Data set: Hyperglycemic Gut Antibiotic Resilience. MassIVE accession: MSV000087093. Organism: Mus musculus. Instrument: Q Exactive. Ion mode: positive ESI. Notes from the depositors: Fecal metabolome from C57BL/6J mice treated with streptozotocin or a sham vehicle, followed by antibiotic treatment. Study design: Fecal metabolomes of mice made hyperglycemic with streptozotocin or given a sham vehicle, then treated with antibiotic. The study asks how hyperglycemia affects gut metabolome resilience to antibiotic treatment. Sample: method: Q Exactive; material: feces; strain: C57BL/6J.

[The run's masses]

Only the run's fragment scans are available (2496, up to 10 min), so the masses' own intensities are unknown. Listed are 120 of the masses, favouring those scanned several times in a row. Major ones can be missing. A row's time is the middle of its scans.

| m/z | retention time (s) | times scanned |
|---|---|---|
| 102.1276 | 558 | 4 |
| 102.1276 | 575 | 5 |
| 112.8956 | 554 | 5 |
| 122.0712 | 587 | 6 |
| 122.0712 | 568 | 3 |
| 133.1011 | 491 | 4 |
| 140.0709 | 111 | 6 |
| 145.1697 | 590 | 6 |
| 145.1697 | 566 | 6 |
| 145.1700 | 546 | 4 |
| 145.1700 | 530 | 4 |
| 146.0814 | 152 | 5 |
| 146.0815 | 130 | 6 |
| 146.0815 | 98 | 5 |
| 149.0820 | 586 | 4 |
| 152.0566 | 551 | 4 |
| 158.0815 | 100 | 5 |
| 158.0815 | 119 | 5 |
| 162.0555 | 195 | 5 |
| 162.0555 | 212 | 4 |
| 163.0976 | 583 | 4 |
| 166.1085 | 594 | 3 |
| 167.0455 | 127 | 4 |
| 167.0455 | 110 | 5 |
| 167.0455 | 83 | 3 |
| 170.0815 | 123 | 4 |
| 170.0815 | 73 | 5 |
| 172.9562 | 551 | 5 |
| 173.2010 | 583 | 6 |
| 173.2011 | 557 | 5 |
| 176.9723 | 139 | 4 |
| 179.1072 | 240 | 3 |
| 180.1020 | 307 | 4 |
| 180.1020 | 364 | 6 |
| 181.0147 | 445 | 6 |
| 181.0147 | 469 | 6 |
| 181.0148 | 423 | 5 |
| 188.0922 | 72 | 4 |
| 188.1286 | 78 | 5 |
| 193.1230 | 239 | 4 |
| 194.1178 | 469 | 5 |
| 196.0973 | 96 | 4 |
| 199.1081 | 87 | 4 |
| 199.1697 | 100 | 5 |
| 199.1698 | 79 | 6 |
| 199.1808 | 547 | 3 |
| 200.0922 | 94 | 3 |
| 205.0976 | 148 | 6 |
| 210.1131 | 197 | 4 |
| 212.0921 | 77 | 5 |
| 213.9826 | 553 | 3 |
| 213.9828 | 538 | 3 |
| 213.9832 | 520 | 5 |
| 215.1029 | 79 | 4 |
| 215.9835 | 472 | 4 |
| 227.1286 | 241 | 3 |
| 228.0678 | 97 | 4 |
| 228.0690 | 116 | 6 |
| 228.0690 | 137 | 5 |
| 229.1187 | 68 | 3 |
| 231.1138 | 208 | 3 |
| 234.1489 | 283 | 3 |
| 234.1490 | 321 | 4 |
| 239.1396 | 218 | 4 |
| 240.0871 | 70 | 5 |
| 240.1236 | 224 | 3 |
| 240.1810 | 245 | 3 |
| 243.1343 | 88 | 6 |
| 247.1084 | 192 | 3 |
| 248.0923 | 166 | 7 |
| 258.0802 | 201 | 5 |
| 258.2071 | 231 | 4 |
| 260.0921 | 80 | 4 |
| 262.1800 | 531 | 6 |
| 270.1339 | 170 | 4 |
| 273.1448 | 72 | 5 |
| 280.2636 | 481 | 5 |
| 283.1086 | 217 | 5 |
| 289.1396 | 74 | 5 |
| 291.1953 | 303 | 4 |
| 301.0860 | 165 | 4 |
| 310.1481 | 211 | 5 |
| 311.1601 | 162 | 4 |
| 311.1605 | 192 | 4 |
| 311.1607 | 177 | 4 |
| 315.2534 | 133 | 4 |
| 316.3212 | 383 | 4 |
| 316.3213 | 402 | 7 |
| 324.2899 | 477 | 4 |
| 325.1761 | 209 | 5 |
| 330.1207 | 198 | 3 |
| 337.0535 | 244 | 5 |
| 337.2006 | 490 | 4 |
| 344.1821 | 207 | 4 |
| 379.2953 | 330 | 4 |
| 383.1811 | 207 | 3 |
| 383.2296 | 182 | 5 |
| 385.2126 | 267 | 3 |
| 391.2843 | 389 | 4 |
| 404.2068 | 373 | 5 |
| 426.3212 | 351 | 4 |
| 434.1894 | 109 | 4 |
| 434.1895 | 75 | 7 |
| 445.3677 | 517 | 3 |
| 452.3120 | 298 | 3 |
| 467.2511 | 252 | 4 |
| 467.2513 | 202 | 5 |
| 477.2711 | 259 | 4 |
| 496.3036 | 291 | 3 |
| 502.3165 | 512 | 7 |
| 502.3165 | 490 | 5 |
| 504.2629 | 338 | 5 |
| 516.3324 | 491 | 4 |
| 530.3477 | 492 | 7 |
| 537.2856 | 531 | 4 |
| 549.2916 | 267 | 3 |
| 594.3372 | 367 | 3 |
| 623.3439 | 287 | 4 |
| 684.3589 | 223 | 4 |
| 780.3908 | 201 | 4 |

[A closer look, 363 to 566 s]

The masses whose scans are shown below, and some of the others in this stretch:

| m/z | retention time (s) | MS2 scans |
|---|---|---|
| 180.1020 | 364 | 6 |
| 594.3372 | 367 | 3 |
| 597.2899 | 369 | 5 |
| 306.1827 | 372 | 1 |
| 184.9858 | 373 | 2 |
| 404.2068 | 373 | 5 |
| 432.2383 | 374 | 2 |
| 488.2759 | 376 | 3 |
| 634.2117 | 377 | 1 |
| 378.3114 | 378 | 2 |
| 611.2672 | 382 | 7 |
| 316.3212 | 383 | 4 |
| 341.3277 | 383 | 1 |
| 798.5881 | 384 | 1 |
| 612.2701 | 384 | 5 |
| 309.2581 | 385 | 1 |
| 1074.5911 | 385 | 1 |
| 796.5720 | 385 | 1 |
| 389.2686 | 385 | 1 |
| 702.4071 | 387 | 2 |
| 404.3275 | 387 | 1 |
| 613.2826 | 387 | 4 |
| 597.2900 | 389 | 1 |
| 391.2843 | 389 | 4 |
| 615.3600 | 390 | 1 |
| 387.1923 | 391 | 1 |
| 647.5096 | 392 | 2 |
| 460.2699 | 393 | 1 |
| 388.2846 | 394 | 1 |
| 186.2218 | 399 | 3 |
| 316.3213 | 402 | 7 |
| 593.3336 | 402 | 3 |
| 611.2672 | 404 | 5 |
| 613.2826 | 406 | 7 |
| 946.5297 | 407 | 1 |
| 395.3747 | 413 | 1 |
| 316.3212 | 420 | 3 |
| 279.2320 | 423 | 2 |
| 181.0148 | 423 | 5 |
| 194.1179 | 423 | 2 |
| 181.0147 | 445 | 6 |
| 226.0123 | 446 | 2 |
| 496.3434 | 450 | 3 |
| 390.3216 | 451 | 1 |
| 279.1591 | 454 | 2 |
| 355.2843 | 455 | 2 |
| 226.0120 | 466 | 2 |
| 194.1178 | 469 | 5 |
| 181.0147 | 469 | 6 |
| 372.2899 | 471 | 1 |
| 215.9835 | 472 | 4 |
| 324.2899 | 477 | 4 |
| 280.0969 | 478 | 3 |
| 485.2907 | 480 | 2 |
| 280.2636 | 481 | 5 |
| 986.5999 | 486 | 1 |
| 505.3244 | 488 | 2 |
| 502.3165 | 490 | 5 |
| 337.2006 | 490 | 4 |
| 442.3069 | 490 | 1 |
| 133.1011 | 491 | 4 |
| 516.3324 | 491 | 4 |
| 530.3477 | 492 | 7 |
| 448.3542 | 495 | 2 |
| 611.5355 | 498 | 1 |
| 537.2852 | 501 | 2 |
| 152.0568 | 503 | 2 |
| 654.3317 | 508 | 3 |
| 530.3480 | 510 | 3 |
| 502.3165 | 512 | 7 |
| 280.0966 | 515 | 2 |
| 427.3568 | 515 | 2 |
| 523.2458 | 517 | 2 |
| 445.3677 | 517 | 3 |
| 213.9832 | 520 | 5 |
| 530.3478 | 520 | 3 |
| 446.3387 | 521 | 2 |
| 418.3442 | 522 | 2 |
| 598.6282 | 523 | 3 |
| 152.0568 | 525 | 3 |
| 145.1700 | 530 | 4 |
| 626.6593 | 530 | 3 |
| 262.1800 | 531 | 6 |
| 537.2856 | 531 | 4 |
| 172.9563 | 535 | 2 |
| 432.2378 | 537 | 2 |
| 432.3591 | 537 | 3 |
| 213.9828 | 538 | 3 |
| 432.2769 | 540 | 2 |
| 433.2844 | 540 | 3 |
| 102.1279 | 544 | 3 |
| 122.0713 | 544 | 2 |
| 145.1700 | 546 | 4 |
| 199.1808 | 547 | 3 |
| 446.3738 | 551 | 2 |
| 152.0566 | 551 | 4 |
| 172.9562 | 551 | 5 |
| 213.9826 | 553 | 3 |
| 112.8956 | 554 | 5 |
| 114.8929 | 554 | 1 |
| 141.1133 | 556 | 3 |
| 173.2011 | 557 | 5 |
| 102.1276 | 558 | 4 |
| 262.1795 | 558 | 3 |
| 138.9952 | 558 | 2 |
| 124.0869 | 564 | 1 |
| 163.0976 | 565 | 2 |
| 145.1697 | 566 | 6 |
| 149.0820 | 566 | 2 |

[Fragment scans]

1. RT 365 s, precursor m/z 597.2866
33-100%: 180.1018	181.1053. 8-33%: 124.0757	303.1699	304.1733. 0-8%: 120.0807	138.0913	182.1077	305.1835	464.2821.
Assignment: [M+NH4]+ of C26H45NO9S2; probably Taurochenodeoxycholic acid 3-sulfate, CC(CCC(=O)NCCS(=O)(=O)O)C1CCC2C3C(O)CC4CC(OS(=O)(=O)O)CCC4(C)C3CCC12C or a near isomer. Class: Steroids and steroid derivatives. A better scan would help confirm this.
Peak assignments: 120.0807 = C8H10N+; 124.0757 = C7H10NO+; 138.0913 = C8H12NO+; 180.1018 = C10H14NO2+; 303.1699 = C17H23N2O3+; 304.1733 = C18H26NOS+
Candidates for C26H45NO9S2 [M+NH4]+, with the chance of each: Taurochenodeoxycholic acid 3-sulfate, CC(CCC(=O)NCCS(=O)(=O)O)C1CCC2C3C(O)CC4CC(OS(=O)(=O)O)CCC4(C)C3CCC12C: 0.21; Taurochenodeoxycholic acid 7-sulfate, CC(CCC(=O)NCCS(=O)(=O)O)C1CCC2C3C(OS(=O)(=O)O)CC4CC(O)CCC4(C)C3CCC12C: 0.10; taurodeoxycholic acid 3-sulfate, CC(CCC(=O)NCCS(=O)(=O)O)C1CCC2C3CCC4CC(OS(=O)(=O)O)CCC4(C)C3CC(O)C12C: 0.07; other: 0.62

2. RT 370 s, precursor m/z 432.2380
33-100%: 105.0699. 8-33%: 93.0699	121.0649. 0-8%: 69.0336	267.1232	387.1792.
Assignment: Ion formula probably C24H34NO6+.
Peak assignments: 69.0336 = C4H5O+; 93.0699 = C7H9+; 105.0699 = C8H9+; 121.0649 = C8H9O+; 267.1232 = C14H19O5+; 387.1792 = C22H27O6+ (loss of C2H7N)

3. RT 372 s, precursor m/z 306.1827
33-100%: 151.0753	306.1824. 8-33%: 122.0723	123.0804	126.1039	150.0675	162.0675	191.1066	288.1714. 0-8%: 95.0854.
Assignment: Mass differences fit H2O to 288.1714. Tentative formulas, best first: C16H24N3O3+ 0.52; C14H29NO4P+ 0.08. The first would be C16H23N3O3 as [M+H]+. Assuming C16H24N3O3+: assigned product ions: 288.1714 C16H22N3O2+, 191.1066 C12H15O2+, 151.0753 C9H11O2+, 123.0804 C8H11O+, 95.0854 C7H11+. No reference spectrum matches.

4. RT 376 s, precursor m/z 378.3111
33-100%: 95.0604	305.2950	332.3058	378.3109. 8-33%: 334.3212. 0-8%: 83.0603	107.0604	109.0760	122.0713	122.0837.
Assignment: Ion formula probably C22H40N3O2+. Class: Carboxylic acids and derivatives. A better scan would help confirm this.
Peak assignments: 83.0603 = C4H7N2+; 95.0604 = C5H7N2+; 107.0604 = C6H7N2+; 109.0760 = C6H9N2+; 122.0713 = C6H8N3+; 122.0837 = C7H10N2+•; 305.2950 = C20H37N2+ (loss of C2H3NO2); 332.3058 = C21H38N3+ (loss of CH2O2); 334.3212 = C21H40N3+ (loss of CO2); 378.3109 = C22H40N3O2+ (precursor)
Candidates for C22H39N3O2 [M+H]+, with the chance of each: CCCCCCC=CCCCCCCCCNC(Cc1cnc[nH]1)C(=O)O (in silico): 0.06; CCCCCCCCCCCCCCCC1NC(C(=O)O)Cc2[nH]cnc21 (in silico): 0.05; other: 0.89

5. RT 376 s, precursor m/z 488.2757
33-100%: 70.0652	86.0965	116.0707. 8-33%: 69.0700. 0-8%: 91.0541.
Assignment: Ion formula probably C26H38N3O6+. Class: Carboxylic acids and derivatives.
Peak assignments: 69.0700 = C5H9+; 70.0652 = C4H8N+; 86.0965 = C5H12N+; 91.0541 = C7H7+; 116.0707 = C5H10NO2+

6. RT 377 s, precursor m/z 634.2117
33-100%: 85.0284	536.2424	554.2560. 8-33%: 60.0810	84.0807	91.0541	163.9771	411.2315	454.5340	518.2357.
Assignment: [M+K]+ of C26H45NO10S2; a weak lead is 3-Sulfocholyltaurine, CC(CCC(=O)NCCS(=O)(=O)O)C1CCC2C3C(O)CC4CC(OS(=O)(=O)O)CCC4(C)C3CC(O)C12C or something close to it. Class: Steroids and steroid derivatives. Another ion of the same compound would help confirm this.
Peak assignments: 60.0810 = C3H10N+; 84.0807 = C5H10N+; 85.0284 = C4H5O2+; 91.0541 = C7H7+; 163.9771 = C2H7KNO3S+; 536.2424 = C26H43KNO6S+ (loss of H2O4S); 554.2560 = C26H45KNO7S+ (loss of SO3)

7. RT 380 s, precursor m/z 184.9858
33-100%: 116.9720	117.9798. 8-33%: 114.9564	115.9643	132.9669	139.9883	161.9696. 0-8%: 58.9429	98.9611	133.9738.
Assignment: Reads as inorganic or metal-containing ion.

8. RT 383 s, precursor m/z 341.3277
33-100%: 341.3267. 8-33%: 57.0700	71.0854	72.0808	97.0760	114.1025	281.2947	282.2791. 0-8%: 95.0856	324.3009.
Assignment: C19H41N4O+; most likely C19H40N4O as [M+H]+. No structure assigned. Class: Carboximidic acids and derivatives.
Peak assignments: 57.0700 = C4H9+; 71.0854 = C5H11+; 72.0808 = C4H10N+; 95.0856 = C7H11+; 97.0760 = C5H9N2+; 114.1025 = C5H12N3+; 281.2947 = C18H37N2+ (loss of CH4N2O); 282.2791 = C18H36NO+ (loss of CH5N3); 324.3009 = C19H38N3O+ (loss of NH3); 341.3267 = C19H41N4O+ (precursor)
Candidates for C19H40N4O [M+H]+, with the chance of each: N-[4-(diaminomethylideneamino)butyl]tetradecanamide, CCCCCCCCCCCCCC(=O)NCCCCN=C(N)N: 0.21; other: 0.79

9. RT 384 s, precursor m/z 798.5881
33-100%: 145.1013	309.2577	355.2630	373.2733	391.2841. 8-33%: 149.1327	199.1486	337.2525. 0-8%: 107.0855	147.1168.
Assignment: [2M+NH4]+ of C24H38O4; probably 12-Ketolithocholic acid, CC(CCC(=O)O)C1CCC2C3CCC4CC(O)CCC4(C)C3CC(=O)C12C or a near isomer. Class: Steroids and steroid derivatives. Another ion of the same compound would help confirm this.
Peak assignments: 107.0855 = C8H11+; 145.1013 = C11H13+; 147.1168 = C11H15+; 149.1327 = C11H17+; 199.1486 = C15H19+; 309.2577 = C23H33+; 337.2525 = C24H33O+; 355.2630 = C24H35O2+; 373.2733 = C24H37O3+; 391.2841 = C24H39O4+

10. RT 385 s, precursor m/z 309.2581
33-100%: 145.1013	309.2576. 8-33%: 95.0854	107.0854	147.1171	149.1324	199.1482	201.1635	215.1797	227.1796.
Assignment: Composition C23H33+; not identified further. Possibly formed in the source.
Peak assignments: 95.0854 = C7H11+; 107.0854 = C8H11+; 145.1013 = C11H13+; 147.1171 = C11H15+; 149.1324 = C11H17+; 199.1482 = C15H19+; 201.1635 = C15H21+; 215.1797 = C16H23+ (loss of C7H10); 227.1796 = C17H23+ (loss of C6H10); 309.2576 = C23H33+ (precursor)

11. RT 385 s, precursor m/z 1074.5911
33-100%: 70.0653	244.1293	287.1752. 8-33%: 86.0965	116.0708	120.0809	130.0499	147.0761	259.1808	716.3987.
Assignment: Ion formula probably C54H92NO16S2+. Another ion of the same compound would help confirm this.
Peak assignments: 70.0653 = C4H8N+; 86.0965 = C5H12N+; 116.0708 = C5H10NO2+; 120.0809 = C8H10N+; 130.0499 = C5H8NO3+

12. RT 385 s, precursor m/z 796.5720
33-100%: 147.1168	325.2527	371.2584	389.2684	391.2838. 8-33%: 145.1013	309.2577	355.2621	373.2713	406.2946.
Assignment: Ion formula probably C48H78NO8+.
Peak assignments: 145.1013 = C11H13+; 147.1168 = C11H15+; 309.2577 = C23H33+; 325.2527 = C23H33O+; 355.2621 = C24H35O2+; 371.2584 = C24H35O3+; 389.2684 = C24H37O4+; 391.2838 = C24H39O4+; 406.2946 = C24H40NO4+

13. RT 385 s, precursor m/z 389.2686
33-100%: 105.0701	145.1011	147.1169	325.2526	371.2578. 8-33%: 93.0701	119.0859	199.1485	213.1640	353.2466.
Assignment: Precursor ion composition C24H37O4+; no structure assigned.
Peak assignments: 93.0701 = C7H9+; 105.0701 = C8H9+; 119.0859 = C9H11+; 145.1011 = C11H13+; 147.1169 = C11H15+; 199.1485 = C15H19+; 213.1640 = C16H21+; 325.2526 = C23H33O+ (loss of CH2O2 + H2O); 353.2466 = C24H33O2+ (loss of 2 H2O); 371.2578 = C24H35O3+ (loss of H2O)

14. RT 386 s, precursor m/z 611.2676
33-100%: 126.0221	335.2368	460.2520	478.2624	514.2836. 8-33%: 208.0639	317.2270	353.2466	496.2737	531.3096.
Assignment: C26H47N2O10S2+; most likely C26H43NO10S2 as [M+NH4]+. No structure assigned.
Peak assignments: 126.0221 = C2H8NO3S+; 208.0639 = C7H14NO4S+; 460.2520 = C22H38NO9+; 478.2624 = C22H40NO10+; 496.2737 = C23H46NO6S2+; 514.2836 = C26H44NO7S+ (loss of H3NO3S); 531.3096 = C26H47N2O7S+ (loss of SO3)
Candidates for C26H43NO10S2 [M+NH4]+, with the chance of each: CC(CCC(=O)NCCS(=O)(=O)O)C1CCC2C3C(=O)CC4CC(OS(=O)(=O)O)CCC4(C)C3CC(O)C12C (in silico): 0.06; CC(CCC(=O)NCCS(=O)(=O)O)C1CCC2C3C(OS(=O)(=O)O)CC4CC(=O)CCC4(C)C3CC(O)C12C (in silico): 0.04; other: 0.90

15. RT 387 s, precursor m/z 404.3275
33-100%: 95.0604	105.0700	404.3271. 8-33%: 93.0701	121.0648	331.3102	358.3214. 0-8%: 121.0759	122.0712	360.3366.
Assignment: Ion formula probably C24H42N3O2+.
Peak assignments: 93.0701 = C7H9+; 95.0604 = C5H7N2+; 105.0700 = C8H9+; 121.0648 = C8H9O+; 121.0759 = C7H9N2+; 122.0712 = C6H8N3+; 331.3102 = C22H39N2+ (loss of C2H3NO2); 358.3214 = C23H40N3+ (loss of CH2O2); 360.3366 = C23H42N3+ (loss of CO2); 404.3271 = C24H42N3O2+ (precursor)

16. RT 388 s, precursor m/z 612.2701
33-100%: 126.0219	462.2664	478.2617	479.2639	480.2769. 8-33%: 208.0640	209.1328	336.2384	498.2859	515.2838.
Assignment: C26H47N2O10S2+; most likely C26H43NO10S2 as [M+NH4]+. No structure assigned. The selected precursor is its M+1 isotope peak.

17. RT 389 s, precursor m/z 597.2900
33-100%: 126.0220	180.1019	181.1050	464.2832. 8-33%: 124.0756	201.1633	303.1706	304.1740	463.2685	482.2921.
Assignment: [M+NH4]+ of C26H45NO9S2; probably Taurochenodeoxycholic acid 3-sulfate, CC(CCC(=O)NCCS(=O)(=O)O)C1CCC2C3C(O)CC4CC(OS(=O)(=O)O)CCC4(C)C3CCC12C or a near isomer.
Peak assignments: 124.0756 = C7H10NO+; 126.0220 = C2H8NO3S+; 180.1019 = C10H14NO2+; 201.1633 = C15H21+; 303.1706 = C17H23N2O3+; 463.2685 = C22H43N2O4S2+; 464.2832 = C22H42NO9+
Candidates for C26H45NO9S2 [M+NH4]+, with the chance of each: Taurochenodeoxycholic acid 3-sulfate, CC(CCC(=O)NCCS(=O)(=O)O)C1CCC2C3C(O)CC4CC(OS(=O)(=O)O)CCC4(C)C3CCC12C: 0.42; Taurochenodeoxycholic acid 7-sulfate, CC(CCC(=O)NCCS(=O)(=O)O)C1CCC2C3C(OS(=O)(=O)O)CC4CC(O)CCC4(C)C3CCC12C: 0.08; taurodeoxycholic acid 3-sulfate, CC(CCC(=O)NCCS(=O)(=O)O)C1CCC2C3CCC4CC(OS(=O)(=O)O)CCC4(C)C3CC(O)C12C: 0.07; other: 0.43

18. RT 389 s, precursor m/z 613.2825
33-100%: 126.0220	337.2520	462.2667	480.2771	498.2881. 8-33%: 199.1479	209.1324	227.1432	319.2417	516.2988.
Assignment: [M+NH4]+ of C26H45NO10S2; a weak lead is 3-Sulfocholyltaurine, CC(CCC(=O)NCCS(=O)(=O)O)C1CCC2C3C(O)CC4CC(OS(=O)(=O)O)CCC4(C)C3CC(O)C12C or something close to it. Class: Steroids and steroid derivatives.
Peak assignments: 126.0220 = C2H8NO3S+; 199.1479 = C15H19+; 227.1432 = C16H19O+; 516.2988 = C26H46NO7S+ (loss of H3NO3S)
Candidates for C26H45NO10S2 [M+NH4]+, with the chance of each: 3-Sulfocholyltaurine, CC(CCC(=O)NCCS(=O)(=O)O)C1CCC2C3C(O)CC4CC(OS(=O)(=O)O)CCC4(C)C3CC(O)C12C: 0.26; CC(CCC(=O)NCCS(=O)(=O)O)C1CCC2C3C(OS(=O)(=O)O)CC4CC(O)CCC4(C)C3CC(O)C12C: 0.16; other: 0.58

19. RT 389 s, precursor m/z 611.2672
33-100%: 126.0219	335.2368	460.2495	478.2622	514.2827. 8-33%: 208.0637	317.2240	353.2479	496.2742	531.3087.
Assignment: C26H47N2O10S2+; most likely C26H43NO10S2 as [M+NH4]+. No structure assigned.
Peak assignments: 126.0219 = C2H8NO3S+; 208.0637 = C7H14NO4S+; 460.2495 = C23H40O7S+•; 478.2622 = C22H40NO10+; 496.2742 = C23H46NO6S2+; 514.2827 = C26H44NO7S+ (loss of H3NO3S); 531.3087 = C26H47N2O7S+ (loss of SO3)
Candidates for C26H43NO10S2 [M+NH4]+, with the chance of each: CC(CCC(=O)NCCS(=O)(=O)O)C1CCC2C3C(=O)CC4CC(OS(=O)(=O)O)CCC4(C)C3CC(O)C12C (in silico): 0.06; CC(CCC(=O)NCCS(=O)(=O)O)C1CCC2C3C(OS(=O)(=O)O)CC4CC(=O)CCC4(C)C3CC(O)C12C (in silico): 0.04; other: 0.90

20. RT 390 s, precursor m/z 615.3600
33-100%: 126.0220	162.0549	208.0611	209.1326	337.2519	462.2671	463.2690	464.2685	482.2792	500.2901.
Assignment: No confident formula. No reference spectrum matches.

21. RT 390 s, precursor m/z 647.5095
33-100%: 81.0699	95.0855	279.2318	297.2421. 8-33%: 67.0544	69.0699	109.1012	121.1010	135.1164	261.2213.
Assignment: Ion formula probably C36H71O9+. Another ion of the same compound would help confirm this.
Peak assignments: 67.0544 = C5H7+; 69.0699 = C5H9+; 81.0699 = C6H9+; 95.0855 = C7H11+; 109.1012 = C8H13+; 121.1010 = C9H13+; 135.1164 = C10H15+; 261.2213 = C18H29O+; 279.2318 = C18H31O2+; 297.2421 = C18H33O3+

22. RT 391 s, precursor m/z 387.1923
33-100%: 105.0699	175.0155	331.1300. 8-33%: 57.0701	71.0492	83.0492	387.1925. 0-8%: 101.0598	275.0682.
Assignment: Mass differences fit C4H8 to 331.1300. By mass alone: 105.0699 C8H9+, 57.0701 C4H9+. Tentative formulas, best first: C19H32O6P+ 0.16. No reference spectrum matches.

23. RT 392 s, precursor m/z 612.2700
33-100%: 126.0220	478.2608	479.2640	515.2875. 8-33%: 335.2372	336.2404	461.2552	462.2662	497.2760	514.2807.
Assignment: C26H47N2O10S2+; most likely C26H43NO10S2 as [M+NH4]+. No structure assigned. The selected precursor is its M+1 isotope peak.

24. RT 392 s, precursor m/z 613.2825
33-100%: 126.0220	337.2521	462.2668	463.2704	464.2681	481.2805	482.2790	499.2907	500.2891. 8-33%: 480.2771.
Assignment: [M+NH4]+ of C26H45NO10S2; a weak lead is 3-Sulfocholyltaurine, CC(CCC(=O)NCCS(=O)(=O)O)C1CCC2C3C(O)CC4CC(OS(=O)(=O)O)CCC4(C)C3CC(O)C12C or something close to it. Class: Steroids and steroid derivatives.
Peak assignments: 126.0220 = C2H8NO3S+; 463.2704 = C23H43O7S+; 464.2681 = C22H42NO7S+; 481.2805 = C23H45O8S+; 482.2790 = C22H44NO8S+; 500.2891 = C22H46NO9S+
Candidates for C26H45NO10S2 [M+NH4]+, with the chance of each: 3-Sulfocholyltaurine, CC(CCC(=O)NCCS(=O)(=O)O)C1CCC2C3C(O)CC4CC(OS(=O)(=O)O)CCC4(C)C3CC(O)C12C: 0.11; CC(CCC(=O)NCCS(=O)(=O)O)C1CCC2C3C(OS(=O)(=O)O)CC4CC(O)CCC4(C)C3CC(O)C12C: 0.09; CC(CCC(=O)NCCS(=O)(=O)O)C1CCC2C3C(O)CC4CC(O)CCC4(C)C3CC(OS(=O)(=O)O)C12C (in silico): 0.03; other: 0.77

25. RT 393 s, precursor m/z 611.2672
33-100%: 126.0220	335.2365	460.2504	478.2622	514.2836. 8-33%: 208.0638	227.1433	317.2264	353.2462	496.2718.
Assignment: C26H47N2O10S2+; most likely C26H43NO10S2 as [M+NH4]+. No structure assigned.
Peak assignments: 126.0220 = C2H8NO3S+; 208.0638 = C7H14NO4S+; 227.1433 = C16H19O+; 460.2504 = C23H40O7S+•; 478.2622 = C22H40NO10+; 514.2836 = C26H44NO7S+ (loss of H3NO3S)
Candidates for C26H43NO10S2 [M+NH4]+, with the chance of each: CC(CCC(=O)NCCS(=O)(=O)O)C1CCC2C3C(=O)CC4CC(OS(=O)(=O)O)CCC4(C)C3CC(O)C12C (in silico): 0.06; CC(CCC(=O)NCCS(=O)(=O)O)C1CCC2C3C(OS(=O)(=O)O)CC4CC(=O)CCC4(C)C3CC(O)C12C (in silico): 0.04; other: 0.90

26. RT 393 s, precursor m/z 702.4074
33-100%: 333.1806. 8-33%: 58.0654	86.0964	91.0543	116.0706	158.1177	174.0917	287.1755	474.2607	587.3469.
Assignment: C36H56N5O9+; most likely C36H55N5O9 as [M+H]+. No structure assigned. Class: Carboxylic acids and derivatives.
Peak assignments: 58.0654 = C3H8N+; 86.0964 = C5H12N+; 91.0543 = C7H7+; 116.0706 = C5H10NO2+; 158.1177 = C8H16NO2+; 174.0917 = C11H12NO+; 287.1755 = C17H23N2O2+; 333.1806 = C18H25N2O4+; 474.2607 = C25H36N3O6+

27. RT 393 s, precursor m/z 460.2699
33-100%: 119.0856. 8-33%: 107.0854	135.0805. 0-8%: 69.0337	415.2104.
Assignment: Ion formula probably C26H38NO6+. A better scan would help confirm this.
Peak assignments: 69.0337 = C4H5O+; 107.0854 = C8H11+; 119.0856 = C9H11+; 135.0805 = C9H11O+; 415.2104 = C24H31O6+ (loss of C2H7N)

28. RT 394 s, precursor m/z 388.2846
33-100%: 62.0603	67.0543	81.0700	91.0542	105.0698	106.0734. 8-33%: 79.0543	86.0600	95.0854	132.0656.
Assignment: A weak lead: NAE 22:6;O, C24H37NO3, [M+H]+.
Peak assignments: 62.0603 = C2H8NO+; 67.0543 = C5H7+; 79.0543 = C6H7+; 81.0700 = C6H9+; 86.0600 = C4H8NO+; 91.0542 = C7H7+; 95.0854 = C7H11+; 105.0698 = C8H9+; 132.0656 = C5H10NO3+

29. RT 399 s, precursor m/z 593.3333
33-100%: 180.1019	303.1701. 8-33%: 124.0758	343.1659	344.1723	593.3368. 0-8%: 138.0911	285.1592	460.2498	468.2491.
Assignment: Tentatively Urobilinogen, CCC1=C(C)C(Cc2[nH]c(Cc3[nH]c(CC4NC(=O)C(C)=C4CC)c(C)c3CCC(=O)O)c(CCC(=O)O)c2C)NC1=O (C33H44N4O6, [M+H]+). Class: Tetrapyrroles and derivatives.
Peak assignments: 124.0758 = C7H10NO+; 138.0911 = C8H12NO+; 180.1019 = C10H14NO2+; 285.1592 = C17H21N2O2+; 303.1701 = C17H23N2O3+; 343.1659 = C19H23N2O4+; 344.1723 = C19H24N2O4+•; 460.2498 = C29H34NO4+; 468.2491 = C26H34N3O5+; 593.3368 = C33H45N4O6+ (precursor)
Candidates for C33H44N4O6 [M+H]+, with the chance of each: Urobilinogen, CCC1=C(C)C(Cc2[nH]c(Cc3[nH]c(CC4NC(=O)C(C)=C4CC)c(C)c3CCC(=O)O)c(CCC(=O)O)c2C)NC1=O: 0.70; CCC1=C(C)C(Cc2[nH]c(Cc3[nH]c(CC4NC(=O)C(CC)=C4C)c(C)c3CCC(=O)O)c(CCC(=O)O)c2C)NC1=O: 0.06; other: 0.24

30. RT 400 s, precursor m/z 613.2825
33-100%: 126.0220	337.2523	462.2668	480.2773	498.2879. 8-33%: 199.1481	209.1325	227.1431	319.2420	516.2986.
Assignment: [M+NH4]+ of C26H45NO10S2; a weak lead is 3-Sulfocholyltaurine, CC(CCC(=O)NCCS(=O)(=O)O)C1CCC2C3C(O)CC4CC(OS(=O)(=O)O)CCC4(C)C3CC(O)C12C or something close to it. Class: Steroids and steroid derivatives.
Peak assignments: 126.0220 = C2H8NO3S+; 199.1481 = C15H19+; 227.1431 = C16H19O+; 480.2773 = C22H42NO10+; 516.2986 = C26H46NO7S+ (loss of H3NO3S)
Candidates for C26H45NO10S2 [M+NH4]+, with the chance of each: 3-Sulfocholyltaurine, CC(CCC(=O)NCCS(=O)(=O)O)C1CCC2C3C(O)CC4CC(OS(=O)(=O)O)CCC4(C)C3CC(O)C12C: 0.26; CC(CCC(=O)NCCS(=O)(=O)O)C1CCC2C3C(OS(=O)(=O)O)CC4CC(O)CCC4(C)C3CC(O)C12C: 0.16; other: 0.58

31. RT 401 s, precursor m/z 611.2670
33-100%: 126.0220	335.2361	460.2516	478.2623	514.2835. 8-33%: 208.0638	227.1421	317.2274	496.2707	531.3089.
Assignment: C26H47N2O10S2+; most likely C26H43NO10S2 as [M+NH4]+. No structure assigned.
Peak assignments: 126.0220 = C2H8NO3S+; 208.0638 = C7H14NO4S+; 227.1421 = C16H19O+; 460.2516 = C22H38NO9+; 478.2623 = C22H40NO10+; 514.2835 = C26H44NO7S+ (loss of H3NO3S); 531.3089 = C26H47N2O7S+ (loss of SO3)
Candidates for C26H43NO10S2 [M+NH4]+, with the chance of each: CC(CCC(=O)NCCS(=O)(=O)O)C1CCC2C3C(=O)CC4CC(OS(=O)(=O)O)CCC4(C)C3CC(O)C12C (in silico): 0.06; CC(CCC(=O)NCCS(=O)(=O)O)C1CCC2C3C(OS(=O)(=O)O)CC4CC(=O)CCC4(C)C3CC(O)C12C (in silico): 0.04; other: 0.90

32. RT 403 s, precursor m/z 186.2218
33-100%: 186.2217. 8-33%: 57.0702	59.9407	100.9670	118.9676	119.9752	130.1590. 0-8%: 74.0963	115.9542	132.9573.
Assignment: Composition C12H28N+; not identified further.

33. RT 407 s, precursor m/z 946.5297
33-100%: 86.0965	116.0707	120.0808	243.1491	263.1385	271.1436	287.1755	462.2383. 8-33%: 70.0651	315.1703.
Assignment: By mass alone: 120.0808 C8H10N+, 116.0707 C5H10NO2+, 86.0965 C5H12N+, 70.0651 C4H8N+. No confident formula. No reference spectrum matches.

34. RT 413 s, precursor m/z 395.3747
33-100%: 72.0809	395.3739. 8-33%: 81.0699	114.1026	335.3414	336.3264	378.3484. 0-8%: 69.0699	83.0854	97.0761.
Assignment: C23H47N4O+; most likely C23H46N4O as [M+H]+. No structure assigned. Class: Fatty Acyls.
Peak assignments: 69.0699 = C5H9+; 72.0809 = C4H10N+; 81.0699 = C6H9+; 83.0854 = C6H11+; 97.0761 = C5H9N2+; 114.1026 = C5H12N3+; 335.3414 = C22H43N2+ (loss of CH4N2O); 336.3264 = C22H42NO+ (loss of CH5N3); 378.3484 = C23H44N3O+ (loss of NH3); 395.3739 = C23H47N4O+ (precursor)

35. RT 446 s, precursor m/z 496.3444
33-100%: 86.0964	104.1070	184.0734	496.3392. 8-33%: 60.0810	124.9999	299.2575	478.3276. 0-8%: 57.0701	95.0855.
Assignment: By mass alone: 104.1070 C5H14NO+, 95.0855 C7H11+, 86.0964 C5H12N+, 60.0810 C3H10N+, 57.0701 C4H9+. No confident formula. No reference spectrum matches.

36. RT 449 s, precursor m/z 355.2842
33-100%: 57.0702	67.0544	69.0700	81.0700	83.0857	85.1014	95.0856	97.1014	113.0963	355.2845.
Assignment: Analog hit: MG 18:1 | [M+H-H2O]+ | delta +15.9949 | +O. That gives C21H39O4+. Most simply an extra oxygen (hydroxylated or oxidized form), position undetermined. The formula is firmer than the structure.
Peak assignments: 57.0702 = C4H9+; 67.0544 = C5H7+; 69.0700 = C5H9+; 81.0700 = C6H9+; 83.0857 = C6H11+; 85.1014 = C6H13+; 95.0856 = C7H11+; 97.1014 = C7H13+; 113.0963 = C7H13O+; 355.2845 = C21H39O4+ (precursor)

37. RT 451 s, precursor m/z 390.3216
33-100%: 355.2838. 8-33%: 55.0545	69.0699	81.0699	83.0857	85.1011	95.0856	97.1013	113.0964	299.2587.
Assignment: A weak lead: MG 18:1;O, C21H40O5, [M+NH4]+.
Peak assignments: 55.0545 = C4H7+; 69.0699 = C5H9+; 81.0699 = C6H9+; 83.0857 = C6H11+; 85.1011 = C6H13+; 95.0856 = C7H11+; 97.1013 = C7H13+; 113.0964 = C7H13O+; 299.2587 = C18H35O3+ (loss of C3H9NO2); 355.2838 = C21H39O4+ (loss of H2O + NH3)

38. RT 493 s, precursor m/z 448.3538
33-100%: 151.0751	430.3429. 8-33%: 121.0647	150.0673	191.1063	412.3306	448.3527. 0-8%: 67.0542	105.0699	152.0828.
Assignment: Level 4: C26H45N3O3 | [M+H]+.
Peak assignments: 67.0542 = C5H7+; 105.0699 = C8H9+; 121.0647 = C8H9O+; 150.0673 = C9H10O2+•; 151.0751 = C9H11O2+; 191.1063 = C12H15O2+; 412.3306 = C26H42N3O+ (loss of 2 H2O); 430.3429 = C26H44N3O2+ (loss of H2O); 448.3527 = C26H46N3O3+ (precursor)

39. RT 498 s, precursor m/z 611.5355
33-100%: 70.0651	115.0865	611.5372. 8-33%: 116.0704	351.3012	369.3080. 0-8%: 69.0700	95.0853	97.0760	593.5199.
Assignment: C36H71N2O5+; most likely C36H70N2O5 as [M+H]+. No structure assigned. Class: Carboxylic acids and derivatives.
Peak assignments: 69.0700 = C5H9+; 70.0651 = C4H8N+; 95.0853 = C7H11+; 97.0760 = C5H9N2+; 115.0865 = C5H11N2O+; 116.0704 = C5H10NO2+; 351.3012 = C21H39N2O2+; 611.5372 = C36H71N2O5+ (precursor)
Candidates for C36H70N2O5 [M+H]+, with the chance of each: CCCCCCCCCCCCCC(CC(=O)NC(CCCN)C(=O)O)OC(=O)CCCCCCCCCCCC(C)C (in silico): 0.08; CC(C)CCCCCCCCCCCC(=O)OC(CCCCCCCCCCC(C)C)CC(=O)NC(CCCN)C(=O)O (in silico): 0.03; other: 0.89

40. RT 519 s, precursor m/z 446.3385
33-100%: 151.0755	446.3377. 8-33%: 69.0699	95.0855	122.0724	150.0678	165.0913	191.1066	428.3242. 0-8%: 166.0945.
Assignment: Formula C26H43N3O3 ([M+H]+), rings plus double bonds: 7. No structure assigned.
Peak assignments: 69.0699 = C5H9+; 95.0855 = C7H11+; 150.0678 = C9H10O2+•; 151.0755 = C9H11O2+; 165.0913 = C10H13O2+; 191.1066 = C12H15O2+; 446.3377 = C26H44N3O3+ (precursor)

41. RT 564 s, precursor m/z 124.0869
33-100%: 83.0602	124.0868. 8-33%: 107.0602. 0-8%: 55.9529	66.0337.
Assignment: Composition C6H10N3+; not identified further.
Peak assignments: 66.0337 = C4H4N+ (loss of C2H6N2); 83.0602 = C4H7N2+ (loss of C2H3N); 107.0602 = C6H7N2+ (loss of NH3); 124.0868 = C6H10N3+ (precursor)

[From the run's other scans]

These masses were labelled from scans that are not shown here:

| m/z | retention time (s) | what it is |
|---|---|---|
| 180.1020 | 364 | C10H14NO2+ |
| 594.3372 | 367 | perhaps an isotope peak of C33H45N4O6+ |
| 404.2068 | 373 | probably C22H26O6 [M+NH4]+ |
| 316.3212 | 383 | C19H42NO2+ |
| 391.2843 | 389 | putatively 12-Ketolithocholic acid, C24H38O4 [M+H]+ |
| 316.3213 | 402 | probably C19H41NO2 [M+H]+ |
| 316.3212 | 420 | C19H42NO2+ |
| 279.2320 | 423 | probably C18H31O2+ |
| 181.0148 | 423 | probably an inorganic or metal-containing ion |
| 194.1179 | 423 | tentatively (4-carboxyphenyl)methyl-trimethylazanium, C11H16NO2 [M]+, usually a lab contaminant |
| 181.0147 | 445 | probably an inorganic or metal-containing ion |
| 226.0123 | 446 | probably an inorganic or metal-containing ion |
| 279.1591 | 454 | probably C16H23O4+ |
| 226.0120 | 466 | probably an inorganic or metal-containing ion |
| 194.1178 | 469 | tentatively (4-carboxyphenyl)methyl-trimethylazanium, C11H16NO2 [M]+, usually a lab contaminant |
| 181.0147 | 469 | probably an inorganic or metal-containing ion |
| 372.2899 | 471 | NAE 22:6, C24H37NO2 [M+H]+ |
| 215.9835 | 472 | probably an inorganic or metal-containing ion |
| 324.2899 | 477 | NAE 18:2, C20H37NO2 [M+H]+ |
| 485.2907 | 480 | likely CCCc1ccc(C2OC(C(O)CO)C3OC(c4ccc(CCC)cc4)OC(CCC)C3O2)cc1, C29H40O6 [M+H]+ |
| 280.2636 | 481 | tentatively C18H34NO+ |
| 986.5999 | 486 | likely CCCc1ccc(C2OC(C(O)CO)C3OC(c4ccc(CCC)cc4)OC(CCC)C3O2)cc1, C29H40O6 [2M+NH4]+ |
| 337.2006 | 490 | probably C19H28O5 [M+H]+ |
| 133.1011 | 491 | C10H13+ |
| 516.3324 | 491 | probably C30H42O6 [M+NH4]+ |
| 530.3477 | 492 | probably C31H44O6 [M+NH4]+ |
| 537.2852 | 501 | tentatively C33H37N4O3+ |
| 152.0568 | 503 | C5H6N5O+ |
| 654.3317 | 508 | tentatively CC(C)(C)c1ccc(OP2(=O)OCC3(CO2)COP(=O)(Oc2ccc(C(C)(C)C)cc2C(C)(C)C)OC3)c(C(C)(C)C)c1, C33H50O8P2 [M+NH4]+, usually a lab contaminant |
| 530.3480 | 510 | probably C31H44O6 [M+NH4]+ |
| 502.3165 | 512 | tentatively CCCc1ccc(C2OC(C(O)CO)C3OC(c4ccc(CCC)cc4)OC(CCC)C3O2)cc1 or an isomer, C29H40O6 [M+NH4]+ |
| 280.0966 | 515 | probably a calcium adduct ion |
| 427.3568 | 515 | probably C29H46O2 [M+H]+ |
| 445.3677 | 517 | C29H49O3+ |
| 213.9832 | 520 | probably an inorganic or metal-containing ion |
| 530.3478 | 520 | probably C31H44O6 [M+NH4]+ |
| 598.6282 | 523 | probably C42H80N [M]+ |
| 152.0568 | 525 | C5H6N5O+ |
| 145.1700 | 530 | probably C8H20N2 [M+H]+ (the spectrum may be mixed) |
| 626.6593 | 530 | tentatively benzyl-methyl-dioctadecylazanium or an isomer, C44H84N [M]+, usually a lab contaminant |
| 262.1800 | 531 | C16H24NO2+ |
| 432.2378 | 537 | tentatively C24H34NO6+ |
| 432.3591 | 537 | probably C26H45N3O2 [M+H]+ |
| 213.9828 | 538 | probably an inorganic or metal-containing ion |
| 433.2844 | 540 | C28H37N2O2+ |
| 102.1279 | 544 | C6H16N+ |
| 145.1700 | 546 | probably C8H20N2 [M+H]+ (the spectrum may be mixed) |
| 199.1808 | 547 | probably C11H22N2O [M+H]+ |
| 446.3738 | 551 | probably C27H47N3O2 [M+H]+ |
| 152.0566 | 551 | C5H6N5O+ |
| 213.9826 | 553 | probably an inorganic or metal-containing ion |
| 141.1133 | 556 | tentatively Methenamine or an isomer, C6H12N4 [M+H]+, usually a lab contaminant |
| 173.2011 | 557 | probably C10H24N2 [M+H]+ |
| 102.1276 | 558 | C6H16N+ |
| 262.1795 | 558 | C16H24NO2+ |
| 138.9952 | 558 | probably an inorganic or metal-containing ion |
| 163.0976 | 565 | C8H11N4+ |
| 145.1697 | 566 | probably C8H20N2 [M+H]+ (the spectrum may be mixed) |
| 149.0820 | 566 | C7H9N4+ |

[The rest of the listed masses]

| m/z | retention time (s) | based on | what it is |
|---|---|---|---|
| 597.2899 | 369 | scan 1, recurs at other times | likely Taurochenodeoxycholic acid 3-sulfate or an isomer, C26H45NO9S2 [M+NH4]+ (perhaps background, or a peak's tail) |
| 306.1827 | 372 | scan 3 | unknown |
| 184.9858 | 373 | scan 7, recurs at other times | probably an inorganic or metal-containing ion (perhaps background, or a peak's tail) |
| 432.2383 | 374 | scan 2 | tentatively C24H34NO6+ |
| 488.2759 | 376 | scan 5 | tentatively C26H38N3O6+ |
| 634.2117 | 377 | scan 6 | tentatively 3-Sulfocholyltaurine or an isomer, C26H45NO10S2 [M+K]+ |
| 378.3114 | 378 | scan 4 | tentatively C22H40N3O2+ |
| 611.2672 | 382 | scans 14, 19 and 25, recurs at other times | probably C26H43NO10S2 [M+NH4]+ (perhaps background, or a peak's tail) |
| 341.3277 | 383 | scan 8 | probably C19H40N4O [M+H]+ |
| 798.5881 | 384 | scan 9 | likely 12-Ketolithocholic acid or an isomer, C24H38O4 [2M+NH4]+ |
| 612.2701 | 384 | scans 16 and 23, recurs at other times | perhaps an isotope peak of C26H47N2O10S2+ (perhaps background, or a peak's tail) |
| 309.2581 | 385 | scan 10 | probably C23H33+ |
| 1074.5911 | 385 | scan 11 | tentatively C54H92NO16S2+ |
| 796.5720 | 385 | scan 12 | tentatively C48H78NO8+ |
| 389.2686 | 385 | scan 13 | C24H37O4+ |
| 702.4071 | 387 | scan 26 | probably C36H55N5O9 [M+H]+ |
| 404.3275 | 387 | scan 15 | tentatively C24H42N3O2+ |
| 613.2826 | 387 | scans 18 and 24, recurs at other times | tentatively 3-Sulfocholyltaurine or an isomer, C26H45NO10S2 [M+NH4]+ (perhaps background, or a peak's tail) |
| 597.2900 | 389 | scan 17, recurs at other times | likely Taurochenodeoxycholic acid 3-sulfate or an isomer, C26H45NO9S2 [M+NH4]+ (perhaps background, or a peak's tail) |
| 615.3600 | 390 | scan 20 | unknown |
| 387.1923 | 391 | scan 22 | unknown |
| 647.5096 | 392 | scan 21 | tentatively C36H71O9+ |
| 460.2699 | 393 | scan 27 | tentatively C26H38NO6+ |
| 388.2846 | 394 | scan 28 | tentatively NAE 22:6;O, C24H37NO3 [M+H]+ |
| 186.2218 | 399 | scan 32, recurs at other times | probably C12H28N+ (perhaps background, or a peak's tail) |
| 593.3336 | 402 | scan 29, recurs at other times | tentatively Urobilinogen, C33H44N4O6 [M+H]+ (perhaps background, or a peak's tail) |
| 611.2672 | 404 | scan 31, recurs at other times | probably C26H43NO10S2 [M+NH4]+ (perhaps background, or a peak's tail) |
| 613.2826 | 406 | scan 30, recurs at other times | tentatively 3-Sulfocholyltaurine or an isomer, C26H45NO10S2 [M+NH4]+ (perhaps background, or a peak's tail) |
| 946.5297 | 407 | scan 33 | unknown |
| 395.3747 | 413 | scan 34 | probably C23H46N4O [M+H]+ |
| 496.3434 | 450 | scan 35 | unknown |
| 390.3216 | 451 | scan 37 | tentatively MG 18:1;O, C21H40O5 [M+NH4]+ |
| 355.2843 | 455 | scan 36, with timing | probably [M+H-H2O]+ of the molecule that gives 390.3216 (tentatively MG 18:1;O) |
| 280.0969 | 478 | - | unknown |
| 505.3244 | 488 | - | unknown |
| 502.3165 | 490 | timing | probably [M+NH4]+ of the molecule that gives 986.5999 (C29H40O6) |
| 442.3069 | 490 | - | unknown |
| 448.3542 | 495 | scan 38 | probably C26H45N3O3 [M+H]+ |
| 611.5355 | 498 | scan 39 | probably C36H70N2O5 [M+H]+ |
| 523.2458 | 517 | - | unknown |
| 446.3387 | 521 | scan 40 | probably C26H43N3O3 [M+H]+ |
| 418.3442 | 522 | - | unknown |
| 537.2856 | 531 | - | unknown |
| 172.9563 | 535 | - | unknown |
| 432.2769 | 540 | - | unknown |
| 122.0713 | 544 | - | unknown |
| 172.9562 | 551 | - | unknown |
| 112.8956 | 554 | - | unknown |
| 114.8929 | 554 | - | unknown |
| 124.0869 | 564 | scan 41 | C6H10N3+ |

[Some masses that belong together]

- At 451 s, 2 masses probably come from one molecule, tentatively MG 18:1;O (C21H40O5): 390.3216 [M+NH4]+ and 355.2843 [M+H-H2O]+.
- At 486 s, 2 masses probably come from one molecule, likely CCCc1ccc(C2OC(C(O)CO)C3OC(c4ccc(CCC)cc4)OC(CCC)C3O2)cc1 (C29H40O6): 986.5999 [2M+NH4]+ and 502.3165 [M+NH4]+.